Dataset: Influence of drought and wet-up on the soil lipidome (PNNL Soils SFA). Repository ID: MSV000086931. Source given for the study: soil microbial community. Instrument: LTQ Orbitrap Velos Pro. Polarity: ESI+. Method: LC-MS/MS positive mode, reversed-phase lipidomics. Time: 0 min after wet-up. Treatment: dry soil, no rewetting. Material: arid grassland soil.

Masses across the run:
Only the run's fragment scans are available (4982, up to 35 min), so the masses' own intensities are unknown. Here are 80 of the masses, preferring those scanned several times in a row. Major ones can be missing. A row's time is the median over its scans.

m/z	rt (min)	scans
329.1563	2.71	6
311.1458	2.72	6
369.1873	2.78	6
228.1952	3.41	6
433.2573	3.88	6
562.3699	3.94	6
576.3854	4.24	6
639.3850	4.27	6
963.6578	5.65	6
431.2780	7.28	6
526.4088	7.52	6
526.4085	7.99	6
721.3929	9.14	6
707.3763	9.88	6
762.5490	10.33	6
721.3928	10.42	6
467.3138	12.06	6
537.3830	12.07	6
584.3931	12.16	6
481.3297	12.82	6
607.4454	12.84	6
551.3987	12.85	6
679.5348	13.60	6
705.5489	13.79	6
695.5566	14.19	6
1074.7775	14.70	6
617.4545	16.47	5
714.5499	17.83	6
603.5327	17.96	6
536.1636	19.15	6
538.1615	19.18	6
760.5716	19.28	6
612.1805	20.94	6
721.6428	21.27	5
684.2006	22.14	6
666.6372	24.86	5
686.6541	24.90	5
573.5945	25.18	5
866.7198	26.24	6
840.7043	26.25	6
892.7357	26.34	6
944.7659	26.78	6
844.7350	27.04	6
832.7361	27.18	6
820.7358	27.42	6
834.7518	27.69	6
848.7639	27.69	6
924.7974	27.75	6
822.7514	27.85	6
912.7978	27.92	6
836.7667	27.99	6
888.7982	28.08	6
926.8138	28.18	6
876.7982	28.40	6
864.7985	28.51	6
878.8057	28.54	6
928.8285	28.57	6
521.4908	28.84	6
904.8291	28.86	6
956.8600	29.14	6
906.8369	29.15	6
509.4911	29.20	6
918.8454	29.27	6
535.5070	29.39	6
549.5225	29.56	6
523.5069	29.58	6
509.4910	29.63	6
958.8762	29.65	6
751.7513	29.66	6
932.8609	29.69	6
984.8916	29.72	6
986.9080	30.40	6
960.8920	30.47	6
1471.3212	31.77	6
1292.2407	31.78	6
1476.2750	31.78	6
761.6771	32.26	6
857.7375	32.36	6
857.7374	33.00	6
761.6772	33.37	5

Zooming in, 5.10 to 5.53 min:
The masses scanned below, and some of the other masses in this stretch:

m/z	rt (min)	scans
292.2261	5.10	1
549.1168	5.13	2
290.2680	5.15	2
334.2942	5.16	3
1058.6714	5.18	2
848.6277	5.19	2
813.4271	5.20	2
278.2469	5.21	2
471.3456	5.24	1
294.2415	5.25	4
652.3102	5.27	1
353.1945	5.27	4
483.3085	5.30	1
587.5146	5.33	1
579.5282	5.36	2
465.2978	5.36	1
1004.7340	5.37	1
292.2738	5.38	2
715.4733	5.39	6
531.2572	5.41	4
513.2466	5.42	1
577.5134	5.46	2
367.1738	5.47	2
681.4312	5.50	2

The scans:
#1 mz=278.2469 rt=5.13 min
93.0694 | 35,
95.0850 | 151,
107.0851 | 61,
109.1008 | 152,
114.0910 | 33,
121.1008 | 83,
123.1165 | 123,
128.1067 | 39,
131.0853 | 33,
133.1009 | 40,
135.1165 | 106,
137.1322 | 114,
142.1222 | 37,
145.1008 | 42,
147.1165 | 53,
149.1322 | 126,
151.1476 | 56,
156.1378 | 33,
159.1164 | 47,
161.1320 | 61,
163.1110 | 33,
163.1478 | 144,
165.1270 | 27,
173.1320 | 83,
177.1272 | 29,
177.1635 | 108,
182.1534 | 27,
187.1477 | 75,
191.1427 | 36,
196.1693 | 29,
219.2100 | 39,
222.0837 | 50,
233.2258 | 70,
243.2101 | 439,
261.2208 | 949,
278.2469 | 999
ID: The ion is C18H32NO+. Confidence 0.99.
Peak assignments: 278.2469 C18H32NO+ precursor; 261.2208 C18H29O+ loss of NH3; 243.2101 C18H27+ loss of H2O + NH3; 233.2258 C17H29+ loss of CH3NO; 219.2100 C16H27+ loss of C2H5NO; 177.1635 C13H21+ loss of C5H11NO; 163.1478 C12H19+ loss of C6H13NO; 161.1320 C12H17+ loss of C6H15NO; 151.1476 C11H19+ loss of C7H13NO; 149.1322 C11H17+ loss of C7H15NO; 147.1165 C11H15+ loss of C7H17NO; 145.1008 C11H13+; 137.1322 C10H17+ loss of C8H15NO; 135.1165 C10H15+ loss of C8H17NO; 133.1009 C10H13+ loss of C8H19NO; 128.1067 C7H14NO+ loss of C11H18; 123.1165 C9H15+ loss of C9H17NO; 121.1008 C9H13+ loss of C9H19NO; 109.1008 C8H13+ loss of C10H19NO; 107.0851 C8H11+ loss of C10H21NO; 95.0850 C7H11+ loss of C11H21NO

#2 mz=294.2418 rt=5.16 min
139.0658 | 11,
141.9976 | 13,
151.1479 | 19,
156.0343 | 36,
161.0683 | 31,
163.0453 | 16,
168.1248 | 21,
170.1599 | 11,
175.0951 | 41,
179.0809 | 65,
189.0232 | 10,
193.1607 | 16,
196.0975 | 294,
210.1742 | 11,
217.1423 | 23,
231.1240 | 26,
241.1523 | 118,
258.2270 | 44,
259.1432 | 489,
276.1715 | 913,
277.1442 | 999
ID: Ion formula probably C18H32NO2+. A better scan would help confirm this. Much of the strong signal is not assigned to this ion.

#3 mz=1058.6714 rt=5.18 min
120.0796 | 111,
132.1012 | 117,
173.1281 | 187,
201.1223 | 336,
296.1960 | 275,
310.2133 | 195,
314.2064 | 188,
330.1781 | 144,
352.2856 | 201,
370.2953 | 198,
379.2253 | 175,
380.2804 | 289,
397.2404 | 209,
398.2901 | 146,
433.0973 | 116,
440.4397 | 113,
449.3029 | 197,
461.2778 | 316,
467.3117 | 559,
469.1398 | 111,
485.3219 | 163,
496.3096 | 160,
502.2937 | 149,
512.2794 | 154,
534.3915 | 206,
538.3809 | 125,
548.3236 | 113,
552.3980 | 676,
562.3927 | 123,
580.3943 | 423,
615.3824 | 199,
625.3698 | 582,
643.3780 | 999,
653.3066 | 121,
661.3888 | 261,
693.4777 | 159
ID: Small ions: 173.1281 C8H17N2O2+, 132.1012 C6H14NO2+.

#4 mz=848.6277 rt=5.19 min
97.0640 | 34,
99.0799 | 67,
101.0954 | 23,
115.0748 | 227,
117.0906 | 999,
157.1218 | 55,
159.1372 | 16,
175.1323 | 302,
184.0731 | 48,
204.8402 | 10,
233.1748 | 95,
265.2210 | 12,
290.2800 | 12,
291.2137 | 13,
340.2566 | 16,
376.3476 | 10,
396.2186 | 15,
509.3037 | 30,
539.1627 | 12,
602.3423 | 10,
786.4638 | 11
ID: Likely CC(O)COC(C)COC(C)COC(C)COC(C)COC(C)COC(C)COC(C)COC(C)COC(C)COC(C)COC(C)COC(C)COC(C)CO (C42H86O15, [M+NH4]+). Confidence 0.78. Likely class: Organooxygen compounds.
Peak assignments: 233.1748 C12H25O4+; 175.1323 C9H19O3+; 157.1218 C9H17O2+; 117.0906 C6H13O2+; 115.0748 C6H11O2+; 99.0799 C6H11O+
Possible structures for C42H86O15 [M+NH4]+ (probability): CC(O)COC(C)COC(C)COC(C)COC(C)COC(C)COC(C)COC(C)COC(C)COC(C)COC(C)COC(C)COC(C)COC(C)CO 78%; none of these 22%

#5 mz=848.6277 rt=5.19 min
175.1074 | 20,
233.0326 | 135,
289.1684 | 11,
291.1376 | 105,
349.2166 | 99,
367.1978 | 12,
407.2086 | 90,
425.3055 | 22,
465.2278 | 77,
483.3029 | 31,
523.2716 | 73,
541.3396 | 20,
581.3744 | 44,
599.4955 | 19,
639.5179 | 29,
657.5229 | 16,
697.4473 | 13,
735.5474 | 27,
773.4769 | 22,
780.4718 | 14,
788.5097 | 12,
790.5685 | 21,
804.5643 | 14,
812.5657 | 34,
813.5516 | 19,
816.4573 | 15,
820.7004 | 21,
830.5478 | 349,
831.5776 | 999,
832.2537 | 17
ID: The ion is C42H90NO15+. A better scan would help confirm this. Much of the strong signal is not assigned to this ion.

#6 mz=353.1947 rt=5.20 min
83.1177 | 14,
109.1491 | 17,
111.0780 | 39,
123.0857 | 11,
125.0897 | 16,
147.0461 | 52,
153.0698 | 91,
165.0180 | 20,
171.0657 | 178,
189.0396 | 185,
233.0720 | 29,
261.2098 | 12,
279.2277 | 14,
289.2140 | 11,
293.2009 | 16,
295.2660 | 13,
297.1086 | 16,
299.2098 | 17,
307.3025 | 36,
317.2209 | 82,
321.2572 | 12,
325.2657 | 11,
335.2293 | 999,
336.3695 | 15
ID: The ion is C19H29O6+. A better scan would help confirm this. Much of the strong signal is not assigned to this ion.

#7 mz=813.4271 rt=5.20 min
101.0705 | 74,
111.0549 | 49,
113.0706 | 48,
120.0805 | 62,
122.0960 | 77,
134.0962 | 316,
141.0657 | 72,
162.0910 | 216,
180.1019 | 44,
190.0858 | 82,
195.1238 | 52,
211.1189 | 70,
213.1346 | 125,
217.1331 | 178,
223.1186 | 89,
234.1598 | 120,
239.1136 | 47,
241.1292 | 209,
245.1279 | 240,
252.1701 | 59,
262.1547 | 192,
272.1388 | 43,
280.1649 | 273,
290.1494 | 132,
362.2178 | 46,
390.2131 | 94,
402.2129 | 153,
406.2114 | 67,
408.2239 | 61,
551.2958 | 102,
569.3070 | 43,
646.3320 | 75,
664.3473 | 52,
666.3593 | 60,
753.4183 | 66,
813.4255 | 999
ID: Ion formula probably C43H57N8O8+. Confidence 0.54.
Peak assignments: 813.4255 C43H57N8O8+ precursor; 753.4183 C42H55N7O6+•; 666.3593 C34H48N7O7+ loss of C9H9NO; 664.3473 C39H46N5O5+ loss of C4H11N3O3; 646.3320 C34H44N7O6+ loss of C9H13NO2; 551.2958 C29H39N6O5+; 408.2239 C19H30N5O5+; 406.2114 C24H28N3O3+; 402.2129 C20H28N5O4+; 390.2131 C19H28N5O4+; 362.2178 C18H28N5O3+; 290.1494 C15H20N3O3+; 280.1649 C14H22N3O3+; 272.1388 C15H18N3O2+; 262.1547 C14H20N3O2+; 252.1701 C13H22N3O2+; 245.1279 C14H17N2O2+; 241.1292 C10H17N4O3+; 239.1136 C10H15N4O3+; 234.1598 C13H20N3O+; 223.1186 C10H15N4O2+; 217.1331 C13H17N2O+; 213.1346 C9H17N4O2+; 211.1189 C9H15N4O2+; 195.1238 C9H15N4O+; 190.0858 C11H12NO2+; 180.1019 C10H14NO2+; 162.0910 C10H12NO+; 141.0657 C6H9N2O2+; 134.0962 C9H12N+; 122.0960 C8H12N+; 120.0805 C8H10N+; 113.0706 C5H9N2O+; 111.0549 C5H7N2O+; 101.0705 C4H9N2O+

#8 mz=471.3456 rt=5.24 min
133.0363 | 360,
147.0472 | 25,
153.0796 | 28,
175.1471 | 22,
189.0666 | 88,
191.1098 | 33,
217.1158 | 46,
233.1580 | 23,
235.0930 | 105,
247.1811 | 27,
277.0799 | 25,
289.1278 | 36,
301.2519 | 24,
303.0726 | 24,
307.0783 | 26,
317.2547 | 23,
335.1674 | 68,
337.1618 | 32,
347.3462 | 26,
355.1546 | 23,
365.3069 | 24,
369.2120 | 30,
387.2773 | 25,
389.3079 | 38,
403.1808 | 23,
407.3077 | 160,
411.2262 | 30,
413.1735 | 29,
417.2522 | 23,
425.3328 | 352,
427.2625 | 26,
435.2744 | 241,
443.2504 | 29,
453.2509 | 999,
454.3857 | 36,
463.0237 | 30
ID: Ion formula probably C30H47O4+. A better scan would help confirm this. Much of the strong signal is not assigned to this ion.

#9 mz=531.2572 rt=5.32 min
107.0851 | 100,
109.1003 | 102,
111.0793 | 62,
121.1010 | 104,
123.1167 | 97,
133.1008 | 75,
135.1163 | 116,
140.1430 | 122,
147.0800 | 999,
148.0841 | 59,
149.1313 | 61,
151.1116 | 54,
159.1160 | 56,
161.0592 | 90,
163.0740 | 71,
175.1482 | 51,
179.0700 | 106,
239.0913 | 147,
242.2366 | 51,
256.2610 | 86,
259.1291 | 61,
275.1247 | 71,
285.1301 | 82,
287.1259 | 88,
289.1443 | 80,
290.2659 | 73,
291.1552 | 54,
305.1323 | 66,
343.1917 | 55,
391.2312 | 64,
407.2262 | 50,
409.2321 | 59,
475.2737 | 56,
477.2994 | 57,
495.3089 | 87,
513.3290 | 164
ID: Small ions: 159.1160 C12H15+, 151.1116 C10H15O+, 149.1313 C11H17+, 140.1430 C9H18N+, 135.1163 C10H15+, 133.1008 C10H13+, 123.1167 C9H15+, 121.1010 C9H13+, 109.1003 C8H13+, 107.0851 C8H11+.

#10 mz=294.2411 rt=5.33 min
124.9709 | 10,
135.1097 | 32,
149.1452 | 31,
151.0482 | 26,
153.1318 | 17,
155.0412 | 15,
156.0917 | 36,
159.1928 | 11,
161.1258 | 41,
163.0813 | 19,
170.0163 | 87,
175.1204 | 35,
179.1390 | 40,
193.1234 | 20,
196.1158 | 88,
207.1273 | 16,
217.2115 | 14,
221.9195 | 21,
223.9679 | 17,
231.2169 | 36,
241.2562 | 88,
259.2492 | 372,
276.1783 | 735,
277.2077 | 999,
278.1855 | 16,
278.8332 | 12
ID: The ion is C18H32NO2+. A better scan would help confirm this. Much of the strong signal is not assigned to this ion.

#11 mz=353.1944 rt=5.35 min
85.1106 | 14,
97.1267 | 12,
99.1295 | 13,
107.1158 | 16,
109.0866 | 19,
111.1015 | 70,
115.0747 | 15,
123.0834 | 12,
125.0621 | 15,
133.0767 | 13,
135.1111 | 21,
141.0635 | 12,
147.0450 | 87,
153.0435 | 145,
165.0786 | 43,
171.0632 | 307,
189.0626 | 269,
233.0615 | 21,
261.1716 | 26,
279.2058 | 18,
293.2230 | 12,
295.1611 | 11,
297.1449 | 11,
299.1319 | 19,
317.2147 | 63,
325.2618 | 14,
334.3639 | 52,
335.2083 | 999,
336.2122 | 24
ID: The ion is C19H29O6+. A better scan would help confirm this. Much of the strong signal is not assigned to this ion.

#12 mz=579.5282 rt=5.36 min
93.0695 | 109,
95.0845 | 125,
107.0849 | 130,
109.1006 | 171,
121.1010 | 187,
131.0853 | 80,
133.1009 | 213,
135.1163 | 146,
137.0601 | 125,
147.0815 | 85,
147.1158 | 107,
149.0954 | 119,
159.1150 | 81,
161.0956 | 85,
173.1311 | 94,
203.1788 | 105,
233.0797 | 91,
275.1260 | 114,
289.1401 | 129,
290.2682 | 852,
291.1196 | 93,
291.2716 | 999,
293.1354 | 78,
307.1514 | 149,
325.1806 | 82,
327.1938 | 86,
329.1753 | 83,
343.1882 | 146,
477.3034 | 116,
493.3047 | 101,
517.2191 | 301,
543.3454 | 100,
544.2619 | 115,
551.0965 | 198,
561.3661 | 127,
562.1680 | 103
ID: The ion at 290.2682 would be the monomer if this is a proton-bound dimer. Small ions: 149.0954 C10H13O+, 147.1158 C11H15+, 135.1163 C10H15+, 133.1009 C10H13+, 131.0853 C10H11+, 121.1010 C9H13+, 109.1006 C8H13+, 107.0849 C8H11+, 93.0695 C7H9+.

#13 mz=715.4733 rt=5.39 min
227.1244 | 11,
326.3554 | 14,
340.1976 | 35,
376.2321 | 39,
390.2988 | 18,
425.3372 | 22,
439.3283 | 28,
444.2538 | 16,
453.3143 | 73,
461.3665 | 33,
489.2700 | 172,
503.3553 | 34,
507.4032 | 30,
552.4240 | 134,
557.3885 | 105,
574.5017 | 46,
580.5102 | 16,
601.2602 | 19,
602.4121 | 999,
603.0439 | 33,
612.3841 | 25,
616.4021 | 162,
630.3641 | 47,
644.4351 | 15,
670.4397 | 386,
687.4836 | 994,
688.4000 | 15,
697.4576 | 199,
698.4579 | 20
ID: [M+H]+ of C38H62N6O7; a weak lead is Thermoactinoamide A, CCC(C)C1NC(=O)C(CC(C)C)NC(=O)C(CC(C)C)NC(=O)C(CC(C)C)NC(=O)C(C(C)C)NC(=O)C(Cc2ccc(O)cc2)NC1=O or something close to it.

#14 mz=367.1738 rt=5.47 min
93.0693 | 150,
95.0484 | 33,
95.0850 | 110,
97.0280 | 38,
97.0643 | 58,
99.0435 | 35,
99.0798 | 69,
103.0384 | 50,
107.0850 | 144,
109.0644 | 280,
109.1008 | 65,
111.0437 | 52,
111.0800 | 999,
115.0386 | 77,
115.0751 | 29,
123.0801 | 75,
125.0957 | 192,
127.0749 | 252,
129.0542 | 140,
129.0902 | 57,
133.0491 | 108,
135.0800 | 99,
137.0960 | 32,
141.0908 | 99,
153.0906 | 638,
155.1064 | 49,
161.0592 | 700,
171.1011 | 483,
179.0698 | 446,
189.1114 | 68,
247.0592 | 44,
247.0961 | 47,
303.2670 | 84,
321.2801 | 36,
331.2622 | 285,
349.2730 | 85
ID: Ion C19H27O7+, likely [M+H]+ of C19H26O7; structure open. Confidence 0.77.
Peak assignments: 247.0961 C14H15O4+ loss of C5H12O3; 189.1114 C9H17O4+ loss of C10H10O3; 179.0698 C10H11O3+ loss of C9H16O4; 171.1011 C9H15O3+ loss of C10H12O4; 161.0592 C10H9O2+; 155.1064 C9H15O2+; 153.0906 C9H13O2+; 141.0908 C8H13O2+; 135.0800 C9H11O+; 133.0491 C5H9O4+; 129.0902 C7H13O2+; 129.0542 C6H9O3+; 127.0749 C7H11O2+; 125.0957 C8H13O+; 123.0801 C8H11O+; 115.0386 C5H7O3+; 111.0800 C7H11O+; 111.0437 C6H7O2+; 109.1008 C8H13+; 109.0644 C7H9O+; 107.0850 C8H11+; 103.0384 C4H7O3+; 99.0798 C6H11O+; 97.0643 C6H9O+; 95.0850 C7H11+; 93.0693 C7H9+

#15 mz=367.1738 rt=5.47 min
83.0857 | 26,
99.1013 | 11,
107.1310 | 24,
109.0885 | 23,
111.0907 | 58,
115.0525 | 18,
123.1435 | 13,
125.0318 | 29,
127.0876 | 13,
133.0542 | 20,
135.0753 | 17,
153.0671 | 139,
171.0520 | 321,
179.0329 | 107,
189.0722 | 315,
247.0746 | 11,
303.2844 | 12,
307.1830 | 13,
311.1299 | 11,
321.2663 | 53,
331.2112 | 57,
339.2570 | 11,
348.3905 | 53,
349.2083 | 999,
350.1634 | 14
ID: Ion formula probably C19H27O7+. A better scan would help confirm this. Much of the strong signal is not assigned to this ion.

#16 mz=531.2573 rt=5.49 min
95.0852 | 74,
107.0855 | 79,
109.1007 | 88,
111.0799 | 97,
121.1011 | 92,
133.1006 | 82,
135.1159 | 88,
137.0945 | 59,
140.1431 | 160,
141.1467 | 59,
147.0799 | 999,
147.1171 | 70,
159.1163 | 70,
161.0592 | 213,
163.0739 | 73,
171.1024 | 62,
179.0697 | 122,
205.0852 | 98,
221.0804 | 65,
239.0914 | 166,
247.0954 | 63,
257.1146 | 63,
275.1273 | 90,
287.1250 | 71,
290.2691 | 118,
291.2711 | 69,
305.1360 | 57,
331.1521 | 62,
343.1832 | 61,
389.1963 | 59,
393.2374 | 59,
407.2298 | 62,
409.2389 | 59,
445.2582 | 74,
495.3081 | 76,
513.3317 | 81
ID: Small ions: 159.1163 C12H15+, 140.1431 C9H18N+, 135.1159 C10H15+, 133.1006 C10H13+, 121.1011 C9H13+, 111.0799 C7H11O+, 109.1007 C8H13+, 107.0855 C8H11+, 95.0852 C7H11+.

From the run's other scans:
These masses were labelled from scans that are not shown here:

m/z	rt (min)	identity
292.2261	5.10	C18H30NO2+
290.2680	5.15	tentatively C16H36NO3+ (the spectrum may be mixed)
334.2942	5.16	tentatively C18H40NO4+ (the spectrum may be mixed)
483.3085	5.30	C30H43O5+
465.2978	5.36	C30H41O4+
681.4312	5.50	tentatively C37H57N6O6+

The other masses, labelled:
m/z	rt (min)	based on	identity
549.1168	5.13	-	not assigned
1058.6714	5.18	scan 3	not assigned
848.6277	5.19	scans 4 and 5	likely CC(O)COC(C)COC(C)COC(C)COC(C)COC(C)COC(C)COC(C)COC(C)COC(C)COC(C)COC(C)COC(C)COC(C)CO, C42H86O15 [M+NH4]+, usually a lab contaminant
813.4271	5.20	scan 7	tentatively C43H57N8O8+
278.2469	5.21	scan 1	C18H32NO+
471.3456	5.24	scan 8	tentatively C30H47O4+ (the spectrum may be mixed)
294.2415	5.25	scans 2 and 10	tentatively C18H32NO2+ (the spectrum may be mixed)
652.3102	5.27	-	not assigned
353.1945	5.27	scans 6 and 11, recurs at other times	probably C19H29O6+ (the spectrum may be mixed) (perhaps background, or a peak's tail)
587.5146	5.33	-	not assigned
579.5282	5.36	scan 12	not assigned
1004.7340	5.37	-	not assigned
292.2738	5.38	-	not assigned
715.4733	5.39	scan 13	tentatively Thermoactinoamide A or an isomer, C38H62N6O7 [M+H]+
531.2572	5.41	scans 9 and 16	not assigned
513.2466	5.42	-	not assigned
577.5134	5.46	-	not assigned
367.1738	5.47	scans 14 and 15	probably C19H26O7 [M+H]+